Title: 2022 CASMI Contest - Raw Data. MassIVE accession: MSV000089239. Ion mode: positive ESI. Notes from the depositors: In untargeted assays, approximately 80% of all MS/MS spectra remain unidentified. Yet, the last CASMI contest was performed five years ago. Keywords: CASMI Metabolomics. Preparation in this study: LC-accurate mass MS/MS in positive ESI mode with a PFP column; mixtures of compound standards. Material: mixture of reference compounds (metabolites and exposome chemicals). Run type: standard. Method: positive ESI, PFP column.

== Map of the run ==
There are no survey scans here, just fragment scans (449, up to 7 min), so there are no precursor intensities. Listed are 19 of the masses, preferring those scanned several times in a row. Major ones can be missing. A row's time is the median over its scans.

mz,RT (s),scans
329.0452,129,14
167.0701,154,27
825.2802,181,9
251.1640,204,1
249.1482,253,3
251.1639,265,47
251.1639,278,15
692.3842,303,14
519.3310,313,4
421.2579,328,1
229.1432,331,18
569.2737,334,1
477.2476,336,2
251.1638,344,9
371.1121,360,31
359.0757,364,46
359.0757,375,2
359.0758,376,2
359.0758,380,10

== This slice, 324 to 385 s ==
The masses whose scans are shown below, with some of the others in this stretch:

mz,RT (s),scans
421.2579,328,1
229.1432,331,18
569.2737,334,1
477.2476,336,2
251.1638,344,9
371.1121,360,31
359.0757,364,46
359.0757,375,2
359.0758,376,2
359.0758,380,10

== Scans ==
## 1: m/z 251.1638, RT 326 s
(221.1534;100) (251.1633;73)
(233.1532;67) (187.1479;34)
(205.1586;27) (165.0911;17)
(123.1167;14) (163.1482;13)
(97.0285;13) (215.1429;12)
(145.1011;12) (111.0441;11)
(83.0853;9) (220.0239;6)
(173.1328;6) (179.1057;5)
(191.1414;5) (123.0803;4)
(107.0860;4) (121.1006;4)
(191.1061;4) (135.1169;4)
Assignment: Likely formula C15H22O3 ([M+H]+, ion C15H23O3+). Estimated probability 0.97.
Peak formulas, by exact mass:
  251.1633 C15H23O3+ precursor
  233.1532 C15H21O2+
  221.1534 C14H21O2+
  215.1429 C15H19O+
  205.1586 C14H21O+
  191.1061 C12H15O2+
  187.1479 C14H19+
  179.1057 C11H15O2+
  173.1328 C13H17+
  165.0911 C10H13O2+
  163.1482 C12H19+
  145.1011 C11H13+
  123.1167 C9H15+
  123.0803 C8H11O+
  121.1006 C9H13+
  111.0441 C6H7O2+
  107.0860 C8H11+
  97.0285 C5H5O2+
  83.0853 C6H11+

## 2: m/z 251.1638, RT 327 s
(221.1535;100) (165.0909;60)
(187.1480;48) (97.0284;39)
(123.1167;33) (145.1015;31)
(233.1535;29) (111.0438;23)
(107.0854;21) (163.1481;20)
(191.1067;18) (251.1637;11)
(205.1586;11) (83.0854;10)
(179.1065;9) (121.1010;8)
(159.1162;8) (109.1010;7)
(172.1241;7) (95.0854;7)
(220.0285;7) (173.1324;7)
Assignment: Ion formula C15H23O3+; adduct and structure open. Estimated probability 1.00.
Peak formulas, by exact mass:
  251.1637 C15H23O3+ precursor
  233.1535 C15H21O2+
  221.1535 C14H21O2+
  205.1586 C14H21O+
  191.1067 C12H15O2+
  187.1480 C14H19+
  179.1065 C11H15O2+
  173.1324 C13H17+
  165.0909 C10H13O2+
  163.1481 C12H19+
  159.1162 C12H15+
  145.1015 C11H13+
  123.1167 C9H15+
  121.1010 C9H13+
  111.0438 C6H7O2+
  109.1010 C8H13+
  107.0854 C8H11+
  97.0284 C5H5O2+
  95.0854 C7H11+
  83.0854 C6H11+

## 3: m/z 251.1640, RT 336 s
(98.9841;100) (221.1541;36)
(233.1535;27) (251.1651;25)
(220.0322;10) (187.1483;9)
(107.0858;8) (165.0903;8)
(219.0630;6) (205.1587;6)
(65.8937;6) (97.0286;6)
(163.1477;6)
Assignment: Ion formula C15H23O3+; adduct and structure open. Some main peaks are unassigned, so the spectrum may be mixed.

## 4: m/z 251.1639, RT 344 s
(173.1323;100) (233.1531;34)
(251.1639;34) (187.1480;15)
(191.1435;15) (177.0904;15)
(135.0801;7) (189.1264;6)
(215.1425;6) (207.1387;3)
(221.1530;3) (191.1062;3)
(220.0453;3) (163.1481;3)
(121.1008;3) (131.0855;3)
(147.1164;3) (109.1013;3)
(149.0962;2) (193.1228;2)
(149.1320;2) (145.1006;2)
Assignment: Ion formula C15H23O3+; adduct and structure open. Estimated probability 1.00.
Peak formulas, by exact mass:
  251.1639 C15H23O3+ precursor
  233.1531 C15H21O2+
  215.1425 C15H19O+
  191.1435 C13H19O+
  189.1264 C13H17O+
  187.1480 C14H19+
  177.0904 C11H13O2+
  173.1323 C13H17+
  135.0801 C9H11O+

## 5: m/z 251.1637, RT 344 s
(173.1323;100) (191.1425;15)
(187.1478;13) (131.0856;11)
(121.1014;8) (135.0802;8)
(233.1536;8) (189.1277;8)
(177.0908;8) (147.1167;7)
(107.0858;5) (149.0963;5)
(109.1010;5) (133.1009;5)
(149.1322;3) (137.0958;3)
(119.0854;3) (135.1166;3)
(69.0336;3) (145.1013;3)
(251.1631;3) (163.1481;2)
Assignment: Ion formula C15H23O3+; adduct and structure open. Estimated probability 1.00.
Peak formulas, by exact mass:
  251.1631 C15H23O3+ precursor
  233.1536 C15H21O2+
  191.1425 C13H19O+
  189.1277 C13H17O+
  187.1478 C14H19+
  177.0908 C11H13O2+
  173.1323 C13H17+
  149.0963 C10H13O+
  147.1167 C11H15+
  135.0802 C9H11O+
  133.1009 C10H13+
  131.0856 C10H11+
  121.1014 C9H13+
  109.1010 C8H13+
  107.0858 C8H11+

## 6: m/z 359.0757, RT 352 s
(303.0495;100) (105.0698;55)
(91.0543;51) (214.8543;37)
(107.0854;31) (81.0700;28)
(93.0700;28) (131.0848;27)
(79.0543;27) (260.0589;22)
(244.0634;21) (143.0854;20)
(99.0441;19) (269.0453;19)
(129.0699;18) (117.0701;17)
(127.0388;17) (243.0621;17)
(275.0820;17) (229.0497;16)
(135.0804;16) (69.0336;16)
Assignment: Likely formula C18H14O8 ([M+H]+, ion C18H15O8+). Estimated probability 0.77.
Peak formulas, by exact mass:
  303.0495 C15H11O7+
  269.0453 C15H9O5+
  229.0497 C13H9O4+
  143.0854 C11H11+
  131.0848 C10H11+
  129.0699 C10H9+
  127.0388 C6H7O3+
  117.0701 C9H9+
  105.0698 C8H9+
  99.0441 C5H7O2+
  93.0700 C7H9+
  91.0543 C7H7+
  81.0700 C6H9+
  79.0543 C6H7+
  69.0336 C4H5O+

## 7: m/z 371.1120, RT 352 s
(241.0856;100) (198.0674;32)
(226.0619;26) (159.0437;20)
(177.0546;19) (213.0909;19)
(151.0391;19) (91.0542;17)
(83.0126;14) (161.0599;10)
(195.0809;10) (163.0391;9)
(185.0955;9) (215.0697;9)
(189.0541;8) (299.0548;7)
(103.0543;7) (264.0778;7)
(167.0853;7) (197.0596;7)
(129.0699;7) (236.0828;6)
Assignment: Likely formula C20H18O7 ([M+H]+, ion C20H19O7+). Estimated probability 0.92.
Ranked candidates for C20H18O7 [M+H]+:
  CC=C(C)c1c2c(c(C)c(O)c1C(=O)O)OC(=O)c1c(C)cc(O)cc1O2 (10%)
  COC(=O)c1cc(-c2c(C)oc3c(C)c(OC(C)=O)ccc3c2=O)c(C)o1 (4%)
  not listed (86%)
Peak formulas, by exact mass:
  299.0548 C16H11O6+
  241.0856 C15H13O3+
  226.0619 C14H10O3+•
  215.0697 C13H11O3+
  213.0909 C14H13O2+
  198.0674 C13H10O2+•
  197.0596 C13H9O2+
  195.0809 C14H11O+
  189.0541 C11H9O3+
  185.0955 C13H13O+
  177.0546 C10H9O3+
  167.0853 C13H11+
  163.0391 C9H7O3+
  161.0599 C10H9O2+
  159.0437 C10H7O2+
  151.0391 C8H7O3+
  129.0699 C10H9+
  103.0543 C8H7+
  91.0542 C7H7+
  83.0126 C4H3O2+

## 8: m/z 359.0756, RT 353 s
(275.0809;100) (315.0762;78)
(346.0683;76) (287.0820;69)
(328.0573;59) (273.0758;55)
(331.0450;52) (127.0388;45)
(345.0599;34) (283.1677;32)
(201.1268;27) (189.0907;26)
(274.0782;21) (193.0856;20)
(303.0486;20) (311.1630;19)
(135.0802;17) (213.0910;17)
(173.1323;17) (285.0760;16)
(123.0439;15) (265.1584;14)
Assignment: Tentative composition C18H15O8+.

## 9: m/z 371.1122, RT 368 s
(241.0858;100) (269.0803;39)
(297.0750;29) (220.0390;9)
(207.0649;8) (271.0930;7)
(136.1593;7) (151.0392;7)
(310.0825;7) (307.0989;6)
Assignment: Tentatively CC=C(C)c1c2c(c(C)c(O)c1C(=O)O)OC(=O)c1c(C)cc(O)cc1O2 (C20H18O7, [M+H]+). Estimated probability 0.51.
Ranked candidates for C20H18O7 [M+H]+:
  CC=C(C)c1c2c(c(C)c(O)c1C(=O)O)OC(=O)c1c(C)cc(O)cc1O2 (51%)
  COC(=O)c1cc(-c2c(C)oc3c(C)c(OC(C)=O)ccc3c2=O)c(C)o1 (10%)
  not listed (39%)
Peak formulas, by exact mass:
  297.0750 C17H13O5+
  269.0803 C16H13O4+
  241.0858 C15H13O3+
  207.0649 C11H11O4+
  151.0392 C8H7O3+

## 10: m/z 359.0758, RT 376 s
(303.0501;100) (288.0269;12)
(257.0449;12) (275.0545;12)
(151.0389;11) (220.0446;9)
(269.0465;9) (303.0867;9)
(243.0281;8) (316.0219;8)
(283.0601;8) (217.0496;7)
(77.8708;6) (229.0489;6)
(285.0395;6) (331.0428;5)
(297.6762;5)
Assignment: Likely formula C18H14O8 ([M+H]+, ion C18H15O8+). Estimated probability 0.84.
Peak formulas, by exact mass:
  303.0867 C16H15O6+
  303.0501 C15H11O7+
  288.0269 C14H8O7+•
  285.0395 C15H9O6+
  283.0601 C16H11O5+
  275.0545 C14H11O6+
  257.0449 C14H9O5+
  243.0281 C13H7O5+
  229.0489 C13H9O4+
  217.0496 C12H9O4+
  151.0389 C8H7O3+

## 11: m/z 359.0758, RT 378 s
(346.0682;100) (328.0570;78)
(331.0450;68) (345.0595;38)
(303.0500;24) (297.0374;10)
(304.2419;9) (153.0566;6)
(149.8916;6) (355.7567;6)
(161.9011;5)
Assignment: Tentative composition C18H15O8+. Estimated probability 0.83.
Peak formulas, by exact mass:
  346.0682 C17H14O8+•
  345.0595 C17H13O8+
  331.0450 C16H11O8+
  328.0570 C17H12O7+•
  303.0500 C15H11O7+

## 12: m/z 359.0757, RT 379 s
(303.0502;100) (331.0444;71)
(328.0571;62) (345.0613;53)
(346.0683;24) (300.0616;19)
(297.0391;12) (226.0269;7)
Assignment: Tentative composition C18H15O8+. Estimated probability 0.83.
Peak formulas, by exact mass:
  346.0683 C17H14O8+•
  345.0613 C17H13O8+
  331.0444 C16H11O8+
  328.0571 C17H12O7+•
  303.0502 C15H11O7+
  297.0391 C16H9O6+

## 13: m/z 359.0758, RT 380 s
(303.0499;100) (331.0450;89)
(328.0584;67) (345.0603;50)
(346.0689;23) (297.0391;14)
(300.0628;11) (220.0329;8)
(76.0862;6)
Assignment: Tentative composition C18H15O8+. Estimated probability 0.83.
Peak formulas, by exact mass:
  346.0689 C17H14O8+•
  345.0603 C17H13O8+
  331.0450 C16H11O8+
  328.0584 C17H12O7+•
  303.0499 C15H11O7+
  300.0628 C16H12O6+•
  297.0391 C16H9O6+

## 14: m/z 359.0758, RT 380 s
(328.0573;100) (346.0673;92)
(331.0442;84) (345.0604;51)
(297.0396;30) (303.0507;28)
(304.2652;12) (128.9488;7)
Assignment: Tentative composition C18H15O8+. Estimated probability 0.83.
Peak formulas, by exact mass:
  346.0673 C17H14O8+•
  345.0604 C17H13O8+
  331.0442 C16H11O8+
  328.0573 C17H12O7+•
  303.0507 C15H11O7+
  297.0396 C16H9O6+

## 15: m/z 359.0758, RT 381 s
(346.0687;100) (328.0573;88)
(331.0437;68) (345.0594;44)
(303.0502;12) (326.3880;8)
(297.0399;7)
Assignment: Tentative composition C18H15O8+. Estimated probability 0.83.
Peak formulas, by exact mass:
  346.0687 C17H14O8+•
  345.0594 C17H13O8+
  331.0437 C16H11O8+
  328.0573 C17H12O7+•
  303.0502 C15H11O7+
  297.0399 C16H9O6+

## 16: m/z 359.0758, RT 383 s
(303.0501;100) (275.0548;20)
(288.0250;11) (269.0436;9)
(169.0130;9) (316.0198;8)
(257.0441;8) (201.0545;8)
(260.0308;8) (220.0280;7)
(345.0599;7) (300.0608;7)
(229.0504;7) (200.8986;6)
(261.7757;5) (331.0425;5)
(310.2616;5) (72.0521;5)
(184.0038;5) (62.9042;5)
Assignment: Likely formula C18H14O8 ([M+H]+, ion C18H15O8+). Estimated probability 0.81.
Peak formulas, by exact mass:
  345.0599 C17H13O8+
  303.0501 C15H11O7+
  275.0548 C14H11O6+
  269.0436 C15H9O5+
  257.0441 C14H9O5+
  201.0545 C12H9O3+
  169.0130 C7H5O5+

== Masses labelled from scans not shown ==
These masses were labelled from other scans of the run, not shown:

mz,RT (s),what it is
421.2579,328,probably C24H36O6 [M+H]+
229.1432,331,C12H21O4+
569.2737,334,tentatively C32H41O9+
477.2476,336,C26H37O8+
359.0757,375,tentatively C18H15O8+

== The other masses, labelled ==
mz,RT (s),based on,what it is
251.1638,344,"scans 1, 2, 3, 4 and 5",probably C15H22O3 [M+H]+
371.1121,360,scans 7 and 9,"tentatively CC=C(C)c1c2c(c(C)c(O)c1C(=O)O)OC(=O)c1c(C)cc(O)cc1O2, C20H18O7 [M+H]+"
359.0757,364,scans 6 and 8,probably C18H14O8 [M+H]+
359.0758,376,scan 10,probably C18H14O8 [M+H]+
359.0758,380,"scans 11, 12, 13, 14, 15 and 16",probably C18H14O8 [M+H]+